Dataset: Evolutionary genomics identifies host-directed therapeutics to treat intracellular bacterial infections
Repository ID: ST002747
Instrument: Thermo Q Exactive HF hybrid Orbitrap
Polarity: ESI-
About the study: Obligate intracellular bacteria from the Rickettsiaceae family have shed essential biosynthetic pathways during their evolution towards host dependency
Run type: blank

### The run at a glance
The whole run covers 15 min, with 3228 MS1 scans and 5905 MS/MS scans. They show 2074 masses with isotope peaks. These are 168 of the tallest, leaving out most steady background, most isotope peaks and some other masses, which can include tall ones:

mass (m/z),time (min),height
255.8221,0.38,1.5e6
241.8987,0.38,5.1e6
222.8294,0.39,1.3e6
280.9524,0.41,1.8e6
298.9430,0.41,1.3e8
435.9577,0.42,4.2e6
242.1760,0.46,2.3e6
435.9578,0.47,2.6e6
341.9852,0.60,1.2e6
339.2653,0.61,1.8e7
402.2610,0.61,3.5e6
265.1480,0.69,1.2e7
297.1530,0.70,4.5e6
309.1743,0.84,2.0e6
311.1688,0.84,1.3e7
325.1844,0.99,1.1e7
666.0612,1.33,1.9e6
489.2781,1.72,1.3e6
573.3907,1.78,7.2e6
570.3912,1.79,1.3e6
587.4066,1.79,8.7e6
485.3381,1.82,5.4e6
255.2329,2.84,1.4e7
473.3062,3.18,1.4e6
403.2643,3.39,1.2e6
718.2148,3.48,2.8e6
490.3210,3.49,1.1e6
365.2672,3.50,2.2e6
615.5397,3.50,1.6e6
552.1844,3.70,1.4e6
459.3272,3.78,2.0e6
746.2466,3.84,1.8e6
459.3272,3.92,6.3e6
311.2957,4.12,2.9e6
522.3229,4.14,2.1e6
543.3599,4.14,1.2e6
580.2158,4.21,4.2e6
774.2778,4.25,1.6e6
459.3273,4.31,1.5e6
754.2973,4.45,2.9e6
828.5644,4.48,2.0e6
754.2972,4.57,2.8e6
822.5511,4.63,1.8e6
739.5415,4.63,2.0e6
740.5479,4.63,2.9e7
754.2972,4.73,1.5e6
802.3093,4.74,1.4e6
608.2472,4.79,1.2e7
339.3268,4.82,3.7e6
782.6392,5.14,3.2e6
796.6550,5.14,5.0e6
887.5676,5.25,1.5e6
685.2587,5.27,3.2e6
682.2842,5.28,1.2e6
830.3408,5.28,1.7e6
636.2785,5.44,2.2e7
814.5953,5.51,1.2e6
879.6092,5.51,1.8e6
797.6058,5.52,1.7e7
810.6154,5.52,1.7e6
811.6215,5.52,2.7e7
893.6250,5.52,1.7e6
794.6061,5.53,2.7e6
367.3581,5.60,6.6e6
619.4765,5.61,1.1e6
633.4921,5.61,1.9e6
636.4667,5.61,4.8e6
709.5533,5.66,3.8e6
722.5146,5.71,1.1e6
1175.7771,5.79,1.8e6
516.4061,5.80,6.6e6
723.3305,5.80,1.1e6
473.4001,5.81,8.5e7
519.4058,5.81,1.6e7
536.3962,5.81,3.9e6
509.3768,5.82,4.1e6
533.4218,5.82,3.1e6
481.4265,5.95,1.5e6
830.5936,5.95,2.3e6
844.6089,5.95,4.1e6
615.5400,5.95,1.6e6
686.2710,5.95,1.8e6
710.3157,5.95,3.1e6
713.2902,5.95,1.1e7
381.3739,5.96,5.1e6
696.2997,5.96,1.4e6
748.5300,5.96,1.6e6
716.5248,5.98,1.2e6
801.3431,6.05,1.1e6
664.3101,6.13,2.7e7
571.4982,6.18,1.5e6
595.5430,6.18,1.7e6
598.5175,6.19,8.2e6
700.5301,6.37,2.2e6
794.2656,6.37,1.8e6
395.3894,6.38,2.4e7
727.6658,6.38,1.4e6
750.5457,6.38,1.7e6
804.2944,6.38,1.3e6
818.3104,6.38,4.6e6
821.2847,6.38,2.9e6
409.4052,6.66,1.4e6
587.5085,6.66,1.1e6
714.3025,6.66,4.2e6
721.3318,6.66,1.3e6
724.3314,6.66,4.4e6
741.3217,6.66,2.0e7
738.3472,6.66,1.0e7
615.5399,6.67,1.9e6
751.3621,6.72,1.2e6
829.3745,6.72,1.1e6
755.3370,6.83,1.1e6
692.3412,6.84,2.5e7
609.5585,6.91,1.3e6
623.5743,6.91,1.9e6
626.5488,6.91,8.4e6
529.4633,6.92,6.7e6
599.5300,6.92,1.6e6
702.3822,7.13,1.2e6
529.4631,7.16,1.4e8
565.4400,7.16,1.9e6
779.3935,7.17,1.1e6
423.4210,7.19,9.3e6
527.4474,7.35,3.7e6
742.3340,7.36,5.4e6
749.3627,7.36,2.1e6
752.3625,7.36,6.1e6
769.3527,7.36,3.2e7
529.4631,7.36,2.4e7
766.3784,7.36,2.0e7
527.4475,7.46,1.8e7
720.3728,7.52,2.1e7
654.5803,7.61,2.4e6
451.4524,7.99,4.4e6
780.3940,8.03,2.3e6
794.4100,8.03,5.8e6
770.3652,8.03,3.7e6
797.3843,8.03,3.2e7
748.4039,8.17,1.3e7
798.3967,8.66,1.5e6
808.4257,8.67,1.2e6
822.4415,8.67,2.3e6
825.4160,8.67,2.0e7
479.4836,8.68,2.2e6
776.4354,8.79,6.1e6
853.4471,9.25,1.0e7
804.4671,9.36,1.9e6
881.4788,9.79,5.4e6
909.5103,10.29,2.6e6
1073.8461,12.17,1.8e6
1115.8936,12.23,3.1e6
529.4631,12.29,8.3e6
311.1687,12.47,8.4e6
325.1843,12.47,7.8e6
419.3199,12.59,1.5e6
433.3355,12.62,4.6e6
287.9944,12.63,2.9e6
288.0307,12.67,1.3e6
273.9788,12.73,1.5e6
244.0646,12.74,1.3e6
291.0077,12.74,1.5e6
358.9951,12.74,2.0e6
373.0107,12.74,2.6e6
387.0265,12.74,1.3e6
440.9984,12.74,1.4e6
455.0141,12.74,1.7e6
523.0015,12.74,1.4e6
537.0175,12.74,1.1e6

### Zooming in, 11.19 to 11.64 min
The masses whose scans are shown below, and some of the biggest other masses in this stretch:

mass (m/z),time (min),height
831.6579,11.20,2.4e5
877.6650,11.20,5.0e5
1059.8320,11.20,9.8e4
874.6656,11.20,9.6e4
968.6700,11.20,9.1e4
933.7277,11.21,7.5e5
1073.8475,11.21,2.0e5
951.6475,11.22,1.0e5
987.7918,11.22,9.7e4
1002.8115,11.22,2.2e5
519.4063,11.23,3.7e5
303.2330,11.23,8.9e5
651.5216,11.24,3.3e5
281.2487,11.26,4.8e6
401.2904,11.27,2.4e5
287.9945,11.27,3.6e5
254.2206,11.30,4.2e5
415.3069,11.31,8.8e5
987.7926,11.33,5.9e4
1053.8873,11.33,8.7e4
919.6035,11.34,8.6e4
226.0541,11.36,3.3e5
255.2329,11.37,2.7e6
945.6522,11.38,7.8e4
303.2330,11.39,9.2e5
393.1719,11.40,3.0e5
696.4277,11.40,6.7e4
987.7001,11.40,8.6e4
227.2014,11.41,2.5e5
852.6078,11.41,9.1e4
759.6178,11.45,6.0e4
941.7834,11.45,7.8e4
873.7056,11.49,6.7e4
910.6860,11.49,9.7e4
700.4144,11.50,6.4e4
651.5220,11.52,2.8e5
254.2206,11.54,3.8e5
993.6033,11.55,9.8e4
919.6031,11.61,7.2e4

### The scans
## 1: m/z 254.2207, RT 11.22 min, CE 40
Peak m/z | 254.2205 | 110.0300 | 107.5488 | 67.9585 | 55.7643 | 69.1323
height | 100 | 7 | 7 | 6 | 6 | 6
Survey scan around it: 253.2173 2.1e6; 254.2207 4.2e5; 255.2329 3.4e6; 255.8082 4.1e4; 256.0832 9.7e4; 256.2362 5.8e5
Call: Best ion formula, uncertain: C16H29O2-. What was isolated is the M+1 isotope of that ion.

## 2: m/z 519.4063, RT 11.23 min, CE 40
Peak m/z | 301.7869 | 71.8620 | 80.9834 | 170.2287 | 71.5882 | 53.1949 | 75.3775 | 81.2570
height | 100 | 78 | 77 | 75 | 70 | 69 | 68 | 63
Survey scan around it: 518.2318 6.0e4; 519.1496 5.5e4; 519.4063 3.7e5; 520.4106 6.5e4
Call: Best ion formula, uncertain: C32H55O5-. Another ion of the same compound would help confirm this. Some main peaks are unassigned, so the spectrum may be mixed.

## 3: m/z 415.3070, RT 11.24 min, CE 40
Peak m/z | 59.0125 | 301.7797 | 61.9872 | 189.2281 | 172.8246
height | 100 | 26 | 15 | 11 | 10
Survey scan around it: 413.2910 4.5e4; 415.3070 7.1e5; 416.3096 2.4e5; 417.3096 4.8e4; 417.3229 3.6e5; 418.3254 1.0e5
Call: Best ion formula, uncertain: C23H43O6-. A better scan would help confirm this.

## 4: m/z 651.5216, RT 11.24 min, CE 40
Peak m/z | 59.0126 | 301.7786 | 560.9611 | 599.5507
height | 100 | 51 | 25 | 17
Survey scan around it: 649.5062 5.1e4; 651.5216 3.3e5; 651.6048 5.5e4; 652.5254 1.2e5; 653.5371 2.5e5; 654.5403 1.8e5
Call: Reads as inorganic or metal-containing ion.

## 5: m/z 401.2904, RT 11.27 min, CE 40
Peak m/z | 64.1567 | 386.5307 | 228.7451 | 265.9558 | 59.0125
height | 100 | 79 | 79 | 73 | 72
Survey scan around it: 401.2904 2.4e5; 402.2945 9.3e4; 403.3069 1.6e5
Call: Best ion formula, uncertain: C22H41O6-. Some main peaks are unassigned, so the spectrum may be mixed.

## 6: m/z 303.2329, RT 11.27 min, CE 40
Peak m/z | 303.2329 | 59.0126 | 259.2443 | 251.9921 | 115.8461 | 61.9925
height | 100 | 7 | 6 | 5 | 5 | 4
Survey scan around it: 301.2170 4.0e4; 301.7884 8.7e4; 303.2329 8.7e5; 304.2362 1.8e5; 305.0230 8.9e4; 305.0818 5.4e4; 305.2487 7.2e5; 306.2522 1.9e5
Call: Likely formula C20H32O2 ([M-H]-, ion C20H31O2-).

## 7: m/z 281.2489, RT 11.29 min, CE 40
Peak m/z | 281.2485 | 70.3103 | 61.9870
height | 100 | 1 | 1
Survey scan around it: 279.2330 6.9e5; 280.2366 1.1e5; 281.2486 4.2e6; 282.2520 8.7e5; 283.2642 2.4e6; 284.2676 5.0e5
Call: Best ion formula, uncertain: C18H33O2-. A better scan would help confirm this.

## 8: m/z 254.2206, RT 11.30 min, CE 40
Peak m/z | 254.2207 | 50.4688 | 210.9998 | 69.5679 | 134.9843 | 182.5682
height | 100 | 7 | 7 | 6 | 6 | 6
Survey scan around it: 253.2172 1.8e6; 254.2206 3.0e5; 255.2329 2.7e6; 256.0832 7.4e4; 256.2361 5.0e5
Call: Best ion formula, uncertain: C16H29O2-. What was isolated is the M+1 isotope of that ion.

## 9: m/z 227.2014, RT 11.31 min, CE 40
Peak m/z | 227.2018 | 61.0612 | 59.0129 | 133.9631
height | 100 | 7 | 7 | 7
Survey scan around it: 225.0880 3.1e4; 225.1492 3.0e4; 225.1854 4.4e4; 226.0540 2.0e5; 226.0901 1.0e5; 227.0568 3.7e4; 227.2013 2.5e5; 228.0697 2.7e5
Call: Best ion formula, uncertain: C14H27O2-.

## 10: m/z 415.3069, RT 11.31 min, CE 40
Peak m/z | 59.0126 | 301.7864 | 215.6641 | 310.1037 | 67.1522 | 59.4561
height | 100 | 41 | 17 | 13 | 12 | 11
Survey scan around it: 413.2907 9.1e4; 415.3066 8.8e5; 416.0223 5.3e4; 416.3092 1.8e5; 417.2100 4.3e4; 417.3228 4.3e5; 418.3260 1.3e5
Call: Best ion formula, uncertain: C23H43O6-.

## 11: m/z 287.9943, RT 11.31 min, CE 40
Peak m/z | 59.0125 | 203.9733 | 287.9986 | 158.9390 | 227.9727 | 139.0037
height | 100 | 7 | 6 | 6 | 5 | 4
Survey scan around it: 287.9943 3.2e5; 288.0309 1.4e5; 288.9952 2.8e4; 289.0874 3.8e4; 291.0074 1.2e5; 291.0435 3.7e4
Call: Tentative formulas, best first: C8H8N3O5P2- 0.50. If right, neutral C8H9N3O5P2, [M-H]-. Assuming C8H8N3O5P2-: peaks explained: 227.9727 C6H4N3O3P2-, 203.9733 C4H4N3O3P2-.

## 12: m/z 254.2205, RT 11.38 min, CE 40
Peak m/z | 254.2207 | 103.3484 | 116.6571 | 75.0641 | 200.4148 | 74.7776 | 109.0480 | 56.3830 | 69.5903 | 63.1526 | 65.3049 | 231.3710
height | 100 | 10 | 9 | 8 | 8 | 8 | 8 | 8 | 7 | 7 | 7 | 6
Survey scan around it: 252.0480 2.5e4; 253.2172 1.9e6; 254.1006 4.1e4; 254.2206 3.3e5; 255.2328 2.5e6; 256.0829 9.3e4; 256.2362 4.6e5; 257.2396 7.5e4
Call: Best ion formula, uncertain: C16H29O2-. What was isolated is the M+1 isotope of that ion.

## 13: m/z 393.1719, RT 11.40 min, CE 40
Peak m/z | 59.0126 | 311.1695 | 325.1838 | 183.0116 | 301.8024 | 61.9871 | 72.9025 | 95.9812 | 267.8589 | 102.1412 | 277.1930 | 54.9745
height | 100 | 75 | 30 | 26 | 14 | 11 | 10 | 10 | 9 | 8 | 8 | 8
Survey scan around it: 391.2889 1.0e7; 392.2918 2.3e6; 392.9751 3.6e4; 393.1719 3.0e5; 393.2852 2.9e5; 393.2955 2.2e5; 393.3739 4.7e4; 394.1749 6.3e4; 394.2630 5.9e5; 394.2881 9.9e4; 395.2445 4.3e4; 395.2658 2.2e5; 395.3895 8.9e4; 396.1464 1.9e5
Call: Best ion formula, uncertain: C19H30NaO5S-. Another ion of the same compound would help confirm this. The spectrum may be mixed.

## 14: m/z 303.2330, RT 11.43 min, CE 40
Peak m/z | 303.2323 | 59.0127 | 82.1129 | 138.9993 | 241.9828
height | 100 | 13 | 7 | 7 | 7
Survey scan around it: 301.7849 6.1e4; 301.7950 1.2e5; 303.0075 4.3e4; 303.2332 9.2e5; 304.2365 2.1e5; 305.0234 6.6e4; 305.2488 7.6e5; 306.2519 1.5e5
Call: Best ion formula, uncertain: C20H31O2-.

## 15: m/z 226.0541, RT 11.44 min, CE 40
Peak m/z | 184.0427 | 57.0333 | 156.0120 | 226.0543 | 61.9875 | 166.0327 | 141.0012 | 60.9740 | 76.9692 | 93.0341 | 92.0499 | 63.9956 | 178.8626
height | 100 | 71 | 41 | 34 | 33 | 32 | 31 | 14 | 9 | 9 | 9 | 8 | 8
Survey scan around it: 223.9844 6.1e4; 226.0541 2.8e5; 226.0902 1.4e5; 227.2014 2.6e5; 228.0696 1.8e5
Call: Best ion formula, uncertain: C10H12NO3S-. The call may need more than this one scan.

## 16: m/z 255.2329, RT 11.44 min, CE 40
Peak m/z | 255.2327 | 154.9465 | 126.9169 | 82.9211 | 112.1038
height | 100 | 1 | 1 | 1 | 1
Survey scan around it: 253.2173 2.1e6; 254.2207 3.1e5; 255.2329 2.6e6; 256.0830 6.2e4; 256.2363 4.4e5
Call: Best ion formula, uncertain: C16H31O2-.

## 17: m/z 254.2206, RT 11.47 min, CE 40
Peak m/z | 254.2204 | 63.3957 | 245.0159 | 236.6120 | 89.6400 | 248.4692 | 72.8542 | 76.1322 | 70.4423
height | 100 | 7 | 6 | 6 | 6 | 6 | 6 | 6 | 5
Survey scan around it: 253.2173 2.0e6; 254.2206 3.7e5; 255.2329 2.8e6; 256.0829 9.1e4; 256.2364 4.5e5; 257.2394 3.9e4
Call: Best ion formula, uncertain: C16H29O2-. What was isolated is the M+1 isotope of that ion.

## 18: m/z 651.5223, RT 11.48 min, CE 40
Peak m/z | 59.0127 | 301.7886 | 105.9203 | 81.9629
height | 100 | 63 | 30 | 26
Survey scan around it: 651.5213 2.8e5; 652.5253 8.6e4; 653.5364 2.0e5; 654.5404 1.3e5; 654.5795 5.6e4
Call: Reads as inorganic or metal-containing ion.

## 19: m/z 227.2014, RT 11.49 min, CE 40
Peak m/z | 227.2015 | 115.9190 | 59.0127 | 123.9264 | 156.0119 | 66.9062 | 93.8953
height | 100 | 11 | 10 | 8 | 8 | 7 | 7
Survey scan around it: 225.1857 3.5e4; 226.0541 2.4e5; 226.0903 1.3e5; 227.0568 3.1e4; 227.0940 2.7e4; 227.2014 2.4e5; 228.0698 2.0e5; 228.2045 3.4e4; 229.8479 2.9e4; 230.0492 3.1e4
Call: Best ion formula, uncertain: C14H27O2-.

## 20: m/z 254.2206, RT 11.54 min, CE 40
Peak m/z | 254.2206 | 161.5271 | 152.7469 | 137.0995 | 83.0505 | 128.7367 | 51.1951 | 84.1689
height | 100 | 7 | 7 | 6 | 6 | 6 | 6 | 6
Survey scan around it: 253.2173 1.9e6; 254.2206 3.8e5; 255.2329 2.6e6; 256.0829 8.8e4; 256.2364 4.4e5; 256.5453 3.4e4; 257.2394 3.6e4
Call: Best ion formula, uncertain: C16H29O2-. What was isolated is the M+1 isotope of that ion.

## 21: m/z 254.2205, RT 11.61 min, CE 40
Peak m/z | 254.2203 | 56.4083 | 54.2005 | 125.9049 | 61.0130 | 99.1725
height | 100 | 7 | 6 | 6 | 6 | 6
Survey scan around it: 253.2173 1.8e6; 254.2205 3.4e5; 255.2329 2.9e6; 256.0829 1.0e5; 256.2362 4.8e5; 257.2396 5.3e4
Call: Best ion formula, uncertain: C16H29O2-. What was isolated is the M+1 isotope of that ion.

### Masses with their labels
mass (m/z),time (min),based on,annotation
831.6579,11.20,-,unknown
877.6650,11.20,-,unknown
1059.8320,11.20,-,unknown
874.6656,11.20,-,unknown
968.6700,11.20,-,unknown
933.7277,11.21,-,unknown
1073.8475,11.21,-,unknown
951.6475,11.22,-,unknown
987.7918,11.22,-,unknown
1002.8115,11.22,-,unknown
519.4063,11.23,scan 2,tentatively C32H55O5- (the spectrum may be mixed)
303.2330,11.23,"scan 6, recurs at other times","probably C20H32O2 [M-H]- (perhaps background, or a peak's tail)"
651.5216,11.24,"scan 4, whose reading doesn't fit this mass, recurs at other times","unknown (perhaps background, or a peak's tail)"
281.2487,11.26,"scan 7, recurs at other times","tentatively C18H33O2- (perhaps background, or a peak's tail)"
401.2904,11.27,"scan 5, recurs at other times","tentatively C22H41O6- (the spectrum may be mixed) (perhaps background, or a peak's tail)"
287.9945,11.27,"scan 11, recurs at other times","unknown (perhaps background, or a peak's tail)"
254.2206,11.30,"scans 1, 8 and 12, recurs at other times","perhaps an isotope peak of C16H29O2- (perhaps background, or a peak's tail)"
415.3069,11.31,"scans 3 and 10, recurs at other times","tentatively C23H43O6- (perhaps background, or a peak's tail)"
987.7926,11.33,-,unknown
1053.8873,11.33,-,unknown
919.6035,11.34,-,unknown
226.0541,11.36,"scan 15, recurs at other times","tentatively C10H12NO3S- (perhaps background, or a peak's tail)"
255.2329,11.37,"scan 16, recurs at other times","tentatively C16H31O2- (perhaps background, or a peak's tail)"
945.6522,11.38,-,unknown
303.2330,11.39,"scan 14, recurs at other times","tentatively C20H31O2- (perhaps background, or a peak's tail)"
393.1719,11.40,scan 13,tentatively C19H30NaO5S- (the spectrum may be mixed)
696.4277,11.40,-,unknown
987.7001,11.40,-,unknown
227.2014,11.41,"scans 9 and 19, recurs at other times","tentatively C14H27O2- (perhaps background, or a peak's tail)"
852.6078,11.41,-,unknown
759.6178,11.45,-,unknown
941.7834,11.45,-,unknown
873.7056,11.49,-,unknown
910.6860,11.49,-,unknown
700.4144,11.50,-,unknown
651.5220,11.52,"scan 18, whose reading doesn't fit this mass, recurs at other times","unknown (perhaps background, or a peak's tail)"
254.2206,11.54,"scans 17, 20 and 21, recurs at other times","perhaps an isotope peak of C16H29O2- (perhaps background, or a peak's tail)"
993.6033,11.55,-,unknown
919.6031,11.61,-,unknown